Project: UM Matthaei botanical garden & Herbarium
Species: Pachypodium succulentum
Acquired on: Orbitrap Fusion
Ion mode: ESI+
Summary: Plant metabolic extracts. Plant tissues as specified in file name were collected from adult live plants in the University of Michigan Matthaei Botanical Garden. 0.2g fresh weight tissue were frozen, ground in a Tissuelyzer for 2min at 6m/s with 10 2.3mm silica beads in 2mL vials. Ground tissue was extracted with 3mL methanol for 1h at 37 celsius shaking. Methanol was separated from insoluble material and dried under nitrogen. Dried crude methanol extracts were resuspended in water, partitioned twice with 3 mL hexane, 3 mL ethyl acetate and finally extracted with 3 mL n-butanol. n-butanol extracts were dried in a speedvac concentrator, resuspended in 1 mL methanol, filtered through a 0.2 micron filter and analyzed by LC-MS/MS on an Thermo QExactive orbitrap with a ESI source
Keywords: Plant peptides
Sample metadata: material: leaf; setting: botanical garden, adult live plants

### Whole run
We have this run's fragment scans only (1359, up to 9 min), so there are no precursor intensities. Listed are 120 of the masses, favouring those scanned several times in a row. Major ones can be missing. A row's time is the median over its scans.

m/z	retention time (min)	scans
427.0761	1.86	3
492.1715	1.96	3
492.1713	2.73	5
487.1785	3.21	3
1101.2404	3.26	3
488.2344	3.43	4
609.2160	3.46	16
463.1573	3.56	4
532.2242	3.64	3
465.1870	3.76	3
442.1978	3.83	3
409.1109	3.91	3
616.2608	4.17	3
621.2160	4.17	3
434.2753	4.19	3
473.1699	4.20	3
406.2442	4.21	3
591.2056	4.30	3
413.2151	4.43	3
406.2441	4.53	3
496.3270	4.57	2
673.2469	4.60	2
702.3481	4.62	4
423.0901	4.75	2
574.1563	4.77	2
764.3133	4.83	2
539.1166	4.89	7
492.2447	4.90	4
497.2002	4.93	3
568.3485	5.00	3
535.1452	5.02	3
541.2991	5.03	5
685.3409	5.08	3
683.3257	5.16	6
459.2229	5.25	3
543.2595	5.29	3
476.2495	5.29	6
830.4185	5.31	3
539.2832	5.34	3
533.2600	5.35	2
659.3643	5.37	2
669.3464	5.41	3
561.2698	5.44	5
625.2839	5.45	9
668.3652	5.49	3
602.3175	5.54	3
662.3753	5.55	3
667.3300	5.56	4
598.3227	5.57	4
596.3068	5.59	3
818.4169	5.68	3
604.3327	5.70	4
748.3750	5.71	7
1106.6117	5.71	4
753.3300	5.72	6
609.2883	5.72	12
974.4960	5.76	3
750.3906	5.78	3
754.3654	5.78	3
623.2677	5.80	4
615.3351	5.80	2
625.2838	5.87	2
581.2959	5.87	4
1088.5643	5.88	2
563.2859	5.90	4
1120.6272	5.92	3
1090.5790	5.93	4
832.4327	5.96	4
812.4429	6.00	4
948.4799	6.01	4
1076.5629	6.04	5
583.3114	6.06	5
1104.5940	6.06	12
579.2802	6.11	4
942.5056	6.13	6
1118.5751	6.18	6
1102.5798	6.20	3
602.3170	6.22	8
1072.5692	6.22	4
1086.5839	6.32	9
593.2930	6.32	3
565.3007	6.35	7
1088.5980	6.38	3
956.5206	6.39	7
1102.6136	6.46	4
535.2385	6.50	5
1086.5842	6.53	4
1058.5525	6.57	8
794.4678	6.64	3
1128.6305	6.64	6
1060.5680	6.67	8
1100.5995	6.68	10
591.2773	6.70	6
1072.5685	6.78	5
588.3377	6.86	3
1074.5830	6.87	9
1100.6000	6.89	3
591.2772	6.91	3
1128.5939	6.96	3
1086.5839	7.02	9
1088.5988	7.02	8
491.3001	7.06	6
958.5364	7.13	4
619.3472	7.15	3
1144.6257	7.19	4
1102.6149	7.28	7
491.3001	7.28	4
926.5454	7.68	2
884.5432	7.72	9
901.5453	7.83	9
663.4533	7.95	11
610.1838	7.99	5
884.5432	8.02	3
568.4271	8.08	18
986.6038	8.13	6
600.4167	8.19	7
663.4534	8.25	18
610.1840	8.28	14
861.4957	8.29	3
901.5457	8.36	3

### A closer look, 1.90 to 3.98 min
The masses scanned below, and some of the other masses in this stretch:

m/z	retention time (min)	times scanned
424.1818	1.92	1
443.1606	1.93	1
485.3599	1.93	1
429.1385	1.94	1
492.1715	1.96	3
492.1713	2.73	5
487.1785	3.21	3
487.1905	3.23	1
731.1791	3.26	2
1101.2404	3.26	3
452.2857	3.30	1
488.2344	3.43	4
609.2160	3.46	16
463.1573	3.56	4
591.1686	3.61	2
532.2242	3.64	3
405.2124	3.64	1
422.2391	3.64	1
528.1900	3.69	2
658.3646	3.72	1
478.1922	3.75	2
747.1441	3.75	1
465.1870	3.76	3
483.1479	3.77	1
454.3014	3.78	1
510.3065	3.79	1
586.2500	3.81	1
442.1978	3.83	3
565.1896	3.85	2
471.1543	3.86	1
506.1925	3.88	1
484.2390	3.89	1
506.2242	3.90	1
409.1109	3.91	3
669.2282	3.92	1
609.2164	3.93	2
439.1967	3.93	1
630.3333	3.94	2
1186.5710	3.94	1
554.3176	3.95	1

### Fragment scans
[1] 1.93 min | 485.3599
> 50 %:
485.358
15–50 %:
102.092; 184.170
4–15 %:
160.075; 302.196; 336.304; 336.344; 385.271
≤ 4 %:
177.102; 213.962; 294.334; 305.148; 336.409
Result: Ion C26H49N2O6+, likely [M+H]+ of C26H48N2O6; structure open. Confidence 0.96.
Possible structures for C26H48N2O6 [M+H]+ (probability):
- CC1(C)CC(OC(=O)CCC(=O)OC2CC(C)(C)N(CCO)C(C)(C)C2)CC(C)(C)N1CCO (49%)
- CCON1C(C)(C)CC(OC(=O)CCC(=O)OC2CC(C)(C)N(OCC)C(C)(C)C2)CC1(C)C (5%)
- other (46%)

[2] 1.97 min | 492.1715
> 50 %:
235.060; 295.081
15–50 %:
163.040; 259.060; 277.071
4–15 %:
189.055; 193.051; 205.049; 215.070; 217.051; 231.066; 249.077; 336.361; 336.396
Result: Ion C20H30NO13+, likely [M+NH4]+ of C20H26O13; structure open. Confidence 0.98.

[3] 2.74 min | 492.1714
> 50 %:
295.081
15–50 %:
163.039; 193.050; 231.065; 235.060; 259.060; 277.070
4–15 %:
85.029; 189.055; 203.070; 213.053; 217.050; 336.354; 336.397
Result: Ion C20H30NO13+, likely [M+NH4]+ of C20H26O13; structure open. Confidence 0.98.

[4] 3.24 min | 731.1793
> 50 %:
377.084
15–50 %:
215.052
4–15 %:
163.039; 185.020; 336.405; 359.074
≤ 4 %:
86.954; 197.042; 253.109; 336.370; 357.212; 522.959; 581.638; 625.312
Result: Composition C32H36NaO18+; not identified further. Confidence 0.98. Class: Organooxygen compounds.

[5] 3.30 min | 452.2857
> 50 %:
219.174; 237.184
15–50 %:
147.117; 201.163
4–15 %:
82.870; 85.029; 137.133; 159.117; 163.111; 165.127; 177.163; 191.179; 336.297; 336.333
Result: Ion C21H42NO9+, likely [M+NH4]+ of C21H38O9; structure open. Confidence 0.99. Class: Prenol lipids.
Possible structures for C21H38O9 [M+NH4]+ (probability):
- CC(C)(O)C1CCC2(C)C(OC3OC(CO)C(O)C(O)C3O)CC(O)C(C)(O)C2C1 (17%)
- CC1CC(C(C)(C)O)CC2C1C(OC1OC(CO)C(O)C(O)C1O)CC(O)C2(C)O (4%)
- other (79%)

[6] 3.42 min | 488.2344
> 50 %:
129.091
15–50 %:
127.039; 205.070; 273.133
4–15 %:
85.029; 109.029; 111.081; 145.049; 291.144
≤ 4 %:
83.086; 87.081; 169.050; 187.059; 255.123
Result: Ion C19H38NO13+, likely [M+NH4]+ of C19H34O13; structure open. Confidence 0.98.

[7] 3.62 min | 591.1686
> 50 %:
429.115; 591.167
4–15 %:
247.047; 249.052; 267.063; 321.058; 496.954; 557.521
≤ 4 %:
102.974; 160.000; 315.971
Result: Precursor loses C6H10O5 to 429.115, C12H20O10 to 267.063. [M+Na]+ of C26H32O14; a weak lead is O=C(OCc1ccccc1)c1c(OC2OC(CO)C(O)C(O)C2O)cccc1OC1OC(CO)C(O)C(O)C1O or something close to it. Confidence 0.51.
Possible structures for C26H32O14 [M+Na]+ (probability):
- O=C(OCc1ccccc1)c1c(OC2OC(CO)C(O)C(O)C2O)cccc1OC1OC(CO)C(O)C(O)C1O (12%)
- O=C(OCc1ccccc1)c1cccc(OC2OC(CO)C(O)C(O)C2O)c1OC1OC(CO)C(O)C(O)C1O (11%)
- other (77%)

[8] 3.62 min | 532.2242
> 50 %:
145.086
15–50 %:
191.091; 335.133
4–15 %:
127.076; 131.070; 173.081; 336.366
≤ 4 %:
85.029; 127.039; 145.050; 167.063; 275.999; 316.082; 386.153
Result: Ion C20H38NO15+, likely [M+NH4]+ of C20H34O15; structure open. Confidence 0.95.

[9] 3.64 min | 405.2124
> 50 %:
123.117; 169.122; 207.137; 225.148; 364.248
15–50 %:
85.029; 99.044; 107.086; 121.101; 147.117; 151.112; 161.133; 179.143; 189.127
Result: Precursor loses C6H12O6 to 225.148. Ion C19H33O9+, likely [M+H]+ of C19H32O9; structure open. Confidence 0.81.
Possible structures for C19H32O9 [M+H]+ (probability):
- Breyniaionoside A, CC1CC(=O)CC(C)(C)C1(O)C=CC(CO)OC1OC(CO)C(O)C(O)C1O (38%)
- CC(O)C=CC1C2(C)CC(O)C(OC3OC(CO)C(O)C(O)C3O)C1(C)CO2 (8%)
- other (54%)

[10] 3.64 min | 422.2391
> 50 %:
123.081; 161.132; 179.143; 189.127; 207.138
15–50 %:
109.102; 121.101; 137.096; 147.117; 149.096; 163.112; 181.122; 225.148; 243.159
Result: Elutes with scan 9, and the two masses fit one molecule, C19H32O9, as [M+H]+ there and [M+NH4]+ here. That would make the ion C19H36NO9+.

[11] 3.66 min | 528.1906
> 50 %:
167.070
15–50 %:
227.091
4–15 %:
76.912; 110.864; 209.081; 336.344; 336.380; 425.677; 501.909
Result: Ion C20H34NO15+, likely [M+NH4]+ of C20H30O15; structure open. Confidence 0.86. Class: Carboxylic acids and derivatives. A better scan would help confirm this.
Possible structures for C20H30O15 [M+NH4]+ (probability):
- CC(=O)OCC1OC(OC2(COC(C)=O)OC(CO)C(O)C2O)C(OC(C)=O)C(OC(C)=O)C1O (18%)
- CC(=O)OC1C(OC2(CO)OC(CO)C(OC(C)=O)C2OC(C)=O)OC(CO)C(O)C1OC(C)=O (4%)
- CC(=O)OCC1OC(OC2OC(COC(C)=O)C(OC(C)=O)C(OC(C)=O)C2O)C(O)C(O)C1O (3%)
- other (75%)

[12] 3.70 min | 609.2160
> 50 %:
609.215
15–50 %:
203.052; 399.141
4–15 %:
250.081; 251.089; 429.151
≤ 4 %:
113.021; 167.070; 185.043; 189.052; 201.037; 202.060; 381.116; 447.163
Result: Ion C27H38NaO14+, likely [M+Na]+ of C27H38O14; structure open. Confidence 0.99.
Possible structures for C27H38O14 [M+Na]+ (probability):
- COc1cc(C(OC2OC(CO)C(O)C(O)C2O)C(CO)Oc2c(OC)cc(CC(O)CO)cc2OC)ccc1O (in silico) (15%)
- other (85%)

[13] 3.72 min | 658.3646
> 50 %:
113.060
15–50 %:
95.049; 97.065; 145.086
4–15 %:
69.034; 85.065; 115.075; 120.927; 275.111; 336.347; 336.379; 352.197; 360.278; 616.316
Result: Low-mass fragments fit 113.060 C6H9O2+, 97.065 C6H9O+, 95.049 C6H7O+, 85.065 C5H9O+, 69.034 C4H5O+. No confident formula. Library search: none.

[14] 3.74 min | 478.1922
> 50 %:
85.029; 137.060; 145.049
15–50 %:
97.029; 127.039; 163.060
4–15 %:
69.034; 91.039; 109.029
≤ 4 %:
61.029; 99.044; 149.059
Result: Level 3: related to the [M+NH4]+ ion of Orcinol gentiobioside, Cc1cc(O)cc(OC2OC(COC3OC(CO)C(O)C(O)C3O)C(O)C(O)C2O)c1, with +C (+12.0000 Da). Likely C20H28O12, observed as [M+NH4]+. The scaffold is a hypothesis.

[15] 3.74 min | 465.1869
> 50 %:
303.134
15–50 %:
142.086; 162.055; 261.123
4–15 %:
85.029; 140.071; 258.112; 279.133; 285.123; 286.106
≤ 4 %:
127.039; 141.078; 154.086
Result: Precursor loses C6H10O5 to 303.134. Ion C22H29N2O9+, likely [M+H]+ of C22H28N2O9; structure open. A better scan would help confirm this. Confidence 0.87.

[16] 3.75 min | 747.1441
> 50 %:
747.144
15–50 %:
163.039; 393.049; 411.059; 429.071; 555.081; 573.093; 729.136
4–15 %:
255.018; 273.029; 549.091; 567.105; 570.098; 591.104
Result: Precursor loses H2O to 729.136. Ranked ion formulas (unconfirmed): C25H30F3N4O19+, score 0.77; C22H39N2O22S2+, score 0.22. If right, neutral C25H29F3N4O19, [M+H]+. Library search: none.

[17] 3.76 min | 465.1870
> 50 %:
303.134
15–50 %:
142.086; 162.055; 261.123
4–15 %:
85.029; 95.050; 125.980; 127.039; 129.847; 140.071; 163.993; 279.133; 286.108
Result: Precursor loses C6H10O5 to 303.134. Ion C22H29N2O9+, likely [M+H]+ of C22H28N2O9; structure open. A better scan would help confirm this. Confidence 0.89.

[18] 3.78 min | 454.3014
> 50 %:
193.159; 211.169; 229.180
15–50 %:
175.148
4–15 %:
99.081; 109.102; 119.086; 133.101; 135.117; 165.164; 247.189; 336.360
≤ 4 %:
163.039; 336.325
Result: Low-mass fragments fit 165.164 C12H21+, 135.117 C10H15+, 133.101 C10H13+, 109.102 C8H13+, 99.081 C6H11O+. Ranked ion formulas (unconfirmed): C21H44NO9+, score 0.81. If right, neutral C21H40O9, [M+NH4]+. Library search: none.

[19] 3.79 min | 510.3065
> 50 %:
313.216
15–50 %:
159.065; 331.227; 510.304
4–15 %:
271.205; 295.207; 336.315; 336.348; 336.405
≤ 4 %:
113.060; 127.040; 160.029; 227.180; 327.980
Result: Best ion formula, uncertain: C27H44NO8+. Confidence 0.88.

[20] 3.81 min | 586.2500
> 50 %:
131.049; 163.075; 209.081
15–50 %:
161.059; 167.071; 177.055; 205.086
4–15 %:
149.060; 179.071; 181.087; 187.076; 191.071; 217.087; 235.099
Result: [M+NH4]+ of C27H36O13; a weak lead is COc1cc(C=CCO)ccc1OC(CO)C(OC1OC(CO)C(O)C(O)C1O)c1cc(OC)c(O)c(OC)c1 or something close to it. Confidence 0.52.
Possible structures for C27H36O13 [M+NH4]+ (probability):
- COc1cc(C=CCO)ccc1OC(CO)C(OC1OC(CO)C(O)C(O)C1O)c1cc(OC)c(O)c(OC)c1 (15%)
- COc1cc(C=CCO)ccc1OC(CO)C(O)c1cc(OC)c(OC2OC(CO)C(O)C(O)C2O)c(OC)c1 (7%)
- Guaiacylglycerol beta-sinapyl ether 7-O-glucoside, COc1cc(C(OC2OC(CO)C(O)C(O)C2O)C(CO)Oc2c(OC)cc(C=CCO)cc2OC)ccc1O (4%)
- Citrusin B, COc1cc(C(O)C(CO)Oc2c(OC)cc(C=CCO)cc2OC)ccc1OC1OC(CO)C(O)C(O)C1O (3%)
- other (71%)

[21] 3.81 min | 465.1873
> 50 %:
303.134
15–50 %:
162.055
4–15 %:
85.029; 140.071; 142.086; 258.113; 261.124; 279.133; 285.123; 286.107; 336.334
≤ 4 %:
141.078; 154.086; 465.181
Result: Precursor loses C6H10O5 to 303.134. Ion C22H29N2O9+, likely [M+H]+ of C22H28N2O9; structure open. A better scan would help confirm this. Confidence 0.86.

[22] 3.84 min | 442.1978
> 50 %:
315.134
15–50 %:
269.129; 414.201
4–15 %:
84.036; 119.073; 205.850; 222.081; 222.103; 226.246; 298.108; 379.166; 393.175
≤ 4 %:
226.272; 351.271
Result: Ion C23H28N3O6+, likely [M+H]+ of C23H27N3O6; structure open. Confidence 0.95.
Possible structures for C23H27N3O6 [M+H]+ (probability):
- CC(C)C1NC(=O)C(N)Cc2ccc(O)c(c2)Oc2ccc(cc2)CC(C(=O)O)NC1=O (in silico) (17%)
- CCCC1NC(=O)C(N)Cc2ccc(O)c(c2)Oc2ccc(cc2)CC(C(=O)O)NC1=O (in silico) (3%)
- other (80%)

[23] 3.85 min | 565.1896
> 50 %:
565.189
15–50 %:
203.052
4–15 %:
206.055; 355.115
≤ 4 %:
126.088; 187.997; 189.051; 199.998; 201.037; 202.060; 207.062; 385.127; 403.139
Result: Ion C25H34NaO13+, likely [M+Na]+ of C25H34O13; structure open. Confidence 0.96.
Possible structures for C25H34O13 [M+Na]+ (probability):
- COc1cc(C(OC2OC(CO)C(O)C(O)C2O)C(CO)Oc2c(OC)cc(CO)cc2OC)ccc1O (in silico) (20%)
- other (80%)

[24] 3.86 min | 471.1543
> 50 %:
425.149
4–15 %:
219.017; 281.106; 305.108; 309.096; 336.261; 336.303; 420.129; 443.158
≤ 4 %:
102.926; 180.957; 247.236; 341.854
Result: Precursor loses CO to 443.158, CH2O2 to 425.149. Ion C19H27N4O8S+, likely [M+H]+ of C19H26N4O8S; structure open. A better scan would help confirm this. Confidence 0.88.
Possible structures for C19H26N4O8S [M+H]+ (probability):
- NC(CCC(=O)NC(CSC(=O)NCCc1ccc(O)cc1)C(=O)NCC(=O)O)C(=O)O (in silico) (13%)
- other (87%)

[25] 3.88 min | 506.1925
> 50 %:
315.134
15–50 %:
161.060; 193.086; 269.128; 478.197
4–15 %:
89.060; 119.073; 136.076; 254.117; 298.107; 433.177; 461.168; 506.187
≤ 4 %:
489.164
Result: Ion C27H28N3O7+, likely [M+H]+ of C27H27N3O7; structure open. Confidence 0.95.
Possible structures for C27H27N3O7 [M+H]+ (probability):
- NC1Cc2ccc(O)c(c2)Oc2ccc(cc2)CC(C(=O)O)NC(=O)C(Cc2ccc(O)cc2)NC1=O (in silico) (12%)
- NC1Cc2ccc(cc2)Oc2cc(ccc2O)CC(C(=O)O)NC(=O)C(Cc2ccc(O)cc2)NC1=O (in silico) (4%)
- other (84%)

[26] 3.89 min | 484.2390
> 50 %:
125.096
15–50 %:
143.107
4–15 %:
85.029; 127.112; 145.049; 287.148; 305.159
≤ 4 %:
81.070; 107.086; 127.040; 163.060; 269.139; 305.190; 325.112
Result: Ion C20H38NO12+, likely [M+NH4]+ of C20H34O12; structure open. Confidence 0.94.

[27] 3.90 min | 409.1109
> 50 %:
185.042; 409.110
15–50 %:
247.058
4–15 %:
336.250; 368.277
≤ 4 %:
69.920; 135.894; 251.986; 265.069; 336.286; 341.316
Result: Precursor loses C6H10O5 to 247.058. [M+Na]+ of C17H22O10; a weak lead is Sinapoylhexoside, COc1cc(C=CC(=O)OC2OC(CO)C(O)C(O)C2O)cc(OC)c1O or something close to it. Confidence 0.63.
Possible structures for C17H22O10 [M+Na]+ (probability):
- Sinapoylhexoside, COc1cc(C=CC(=O)OC2OC(CO)C(O)C(O)C2O)cc(OC)c1O (12%)
- Sinapic acid O-glucoside, COc1cc(C=CC(=O)O)cc(OC)c1OC1OC(CO)C(O)C(O)C1O (7%)
- other (81%)

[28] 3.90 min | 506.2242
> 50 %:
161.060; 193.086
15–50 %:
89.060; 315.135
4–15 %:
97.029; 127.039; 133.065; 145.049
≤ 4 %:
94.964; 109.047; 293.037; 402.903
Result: Ion C22H36NO12+, likely [M+NH4]+ of C22H32O12; structure open. Confidence 0.96. Class: Organooxygen compounds.

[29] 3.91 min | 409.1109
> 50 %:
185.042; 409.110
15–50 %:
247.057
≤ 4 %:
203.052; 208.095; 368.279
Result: Precursor loses C6H10O5 to 247.057. [M+Na]+ of C17H22O10; a weak lead is Sinapoylhexoside, COc1cc(C=CC(=O)OC2OC(CO)C(O)C(O)C2O)cc(OC)c1O or something close to it. Confidence 0.64.
Possible structures for C17H22O10 [M+Na]+ (probability):
- Sinapoylhexoside, COc1cc(C=CC(=O)OC2OC(CO)C(O)C(O)C2O)cc(OC)c1O (13%)
- Sinapic acid O-glucoside, COc1cc(C=CC(=O)O)cc(OC)c1OC1OC(CO)C(O)C(O)C1O (7%)
- other (80%)

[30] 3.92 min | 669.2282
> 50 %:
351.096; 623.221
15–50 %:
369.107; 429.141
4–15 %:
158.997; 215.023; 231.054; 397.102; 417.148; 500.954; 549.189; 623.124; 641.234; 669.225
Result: Precursor loses CH2O2 to 623.221. Ranked ion formulas (unconfirmed): C29H43NaO14P+, score 0.23. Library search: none.

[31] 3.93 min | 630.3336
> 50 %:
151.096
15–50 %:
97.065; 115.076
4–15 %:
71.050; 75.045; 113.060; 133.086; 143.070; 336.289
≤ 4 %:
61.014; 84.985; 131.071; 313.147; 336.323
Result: Ion C27H52NO15+, likely [M+NH4]+ of C27H48O15; structure open. A better scan would help confirm this. Confidence 0.85.

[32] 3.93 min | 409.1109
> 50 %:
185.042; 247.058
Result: Precursor loses C6H10O5 to 247.058. [M+Na]+ of C17H22O10; a weak lead is Sinapic acid O-glucoside, COc1cc(C=CC(=O)O)cc(OC)c1OC1OC(CO)C(O)C(O)C1O or something close to it. Confidence 0.50.

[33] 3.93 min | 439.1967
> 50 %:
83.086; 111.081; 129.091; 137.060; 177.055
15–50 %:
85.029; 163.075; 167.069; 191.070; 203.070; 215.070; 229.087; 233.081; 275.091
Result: Best ion formula, uncertain: C22H31O9+. Another ion of the same compound would help confirm this. Confidence 0.51.

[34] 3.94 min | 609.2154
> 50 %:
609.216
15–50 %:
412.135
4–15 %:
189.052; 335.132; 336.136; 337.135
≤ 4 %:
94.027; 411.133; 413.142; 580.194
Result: Ion C27H38NaO14+, likely [M+Na]+ of C27H38O14; structure open. Confidence 0.92. Class: Lignan glycosides. A better scan would help confirm this.
Possible structures for C27H38O14 [M+Na]+ (probability):
- COc1cc(C(O)C(CO)Oc2c(OC)cc(CCCO)cc2OC2OC(CO)C(O)C(O)C2O)cc(OC)c1O (in silico) (8%)
- COc1cc(C(C)O)cc(OC)c1OC(CO)C(O)c1cc(OC)c(OC2OC(CO)C(O)C(O)C2O)c(OC)c1 (in silico) (6%)
- other (86%)

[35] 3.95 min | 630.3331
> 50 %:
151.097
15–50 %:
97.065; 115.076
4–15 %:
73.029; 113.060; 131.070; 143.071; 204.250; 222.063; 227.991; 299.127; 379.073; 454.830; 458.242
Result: Ion C27H52NO15+, likely [M+NH4]+ of C27H48O15; structure open. A better scan would help confirm this. Confidence 0.92.

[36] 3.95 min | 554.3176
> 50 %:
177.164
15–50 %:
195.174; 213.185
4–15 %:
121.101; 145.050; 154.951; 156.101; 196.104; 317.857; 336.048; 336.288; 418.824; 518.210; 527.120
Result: Ion C25H48NO12+, likely [M+NH4]+ of C25H44O12; structure open. Confidence 0.94.

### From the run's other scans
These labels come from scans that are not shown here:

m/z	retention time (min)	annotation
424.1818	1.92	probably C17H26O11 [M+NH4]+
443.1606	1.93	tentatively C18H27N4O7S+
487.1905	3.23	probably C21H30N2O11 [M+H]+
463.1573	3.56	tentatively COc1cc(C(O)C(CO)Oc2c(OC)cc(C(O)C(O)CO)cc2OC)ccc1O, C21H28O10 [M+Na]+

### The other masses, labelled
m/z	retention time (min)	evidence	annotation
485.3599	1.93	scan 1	probably C26H48N2O6 [M+H]+
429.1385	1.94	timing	probably [M+Na]+ of the molecule that gives 424.1818 (C17H26O11)
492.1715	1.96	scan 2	probably C20H26O13 [M+NH4]+
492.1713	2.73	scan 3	probably C20H26O13 [M+NH4]+
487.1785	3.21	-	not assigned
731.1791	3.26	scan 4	C32H36NaO18+
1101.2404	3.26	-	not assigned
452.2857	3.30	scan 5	probably C21H38O9 [M+NH4]+
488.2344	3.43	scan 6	probably C19H34O13 [M+NH4]+
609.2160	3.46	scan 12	probably C27H38O14 [M+Na]+
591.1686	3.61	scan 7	tentatively O=C(OCc1ccccc1)c1c(OC2OC(CO)C(O)C(O)C2O)cccc1OC1OC(CO)C(O)C(O)C1O or an isomer, C26H32O14 [M+Na]+
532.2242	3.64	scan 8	probably C20H34O15 [M+NH4]+
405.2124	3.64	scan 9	probably C19H32O9 [M+H]+
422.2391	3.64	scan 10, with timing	probably [M+NH4]+ of the molecule that gives 405.2124 (C19H32O9)
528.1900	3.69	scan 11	probably C20H30O15 [M+NH4]+
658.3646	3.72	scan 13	not assigned
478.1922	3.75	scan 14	probably C20H28O12 [M+NH4]+
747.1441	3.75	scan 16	not assigned
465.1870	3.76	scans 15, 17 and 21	probably C22H28N2O9 [M+H]+
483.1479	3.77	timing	probably [M+Na]+ of the molecule that gives 478.1922 (C20H28O12)
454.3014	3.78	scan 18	not assigned
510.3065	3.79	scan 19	tentatively C27H44NO8+
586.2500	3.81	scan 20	tentatively COc1cc(C=CCO)ccc1OC(CO)C(OC1OC(CO)C(O)C(O)C1O)c1cc(OC)c(O)c(OC)c1 or an isomer, C27H36O13 [M+NH4]+
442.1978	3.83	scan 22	probably C23H27N3O6 [M+H]+
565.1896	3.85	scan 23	probably C25H34O13 [M+Na]+
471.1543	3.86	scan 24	probably C19H26N4O8S [M+H]+
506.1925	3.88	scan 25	probably C27H27N3O7 [M+H]+
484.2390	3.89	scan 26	probably C20H34O12 [M+NH4]+
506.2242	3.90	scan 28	probably C22H32O12 [M+NH4]+
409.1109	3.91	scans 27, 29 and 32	tentatively Sinapoylhexoside or an isomer, C17H22O10 [M+Na]+
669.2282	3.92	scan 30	not assigned
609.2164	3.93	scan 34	probably C27H38O14 [M+Na]+
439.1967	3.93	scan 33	tentatively C22H31O9+
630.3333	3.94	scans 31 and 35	probably C27H48O15 [M+NH4]+
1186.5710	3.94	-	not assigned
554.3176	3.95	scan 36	probably C25H44O12 [M+NH4]+

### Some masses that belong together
- At 1.92 min, 2 masses probably come from one molecule, C17H26O11: 424.1818 [M+NH4]+ and 429.1385 [M+Na]+.
- At 3.64 min, 2 masses probably come from one molecule, C19H32O9: 405.2124 [M+H]+ and 422.2391 [M+NH4]+.
- At 3.75 min, 2 masses probably come from one molecule, C20H28O12: 478.1922 [M+NH4]+ and 483.1479 [M+Na]+.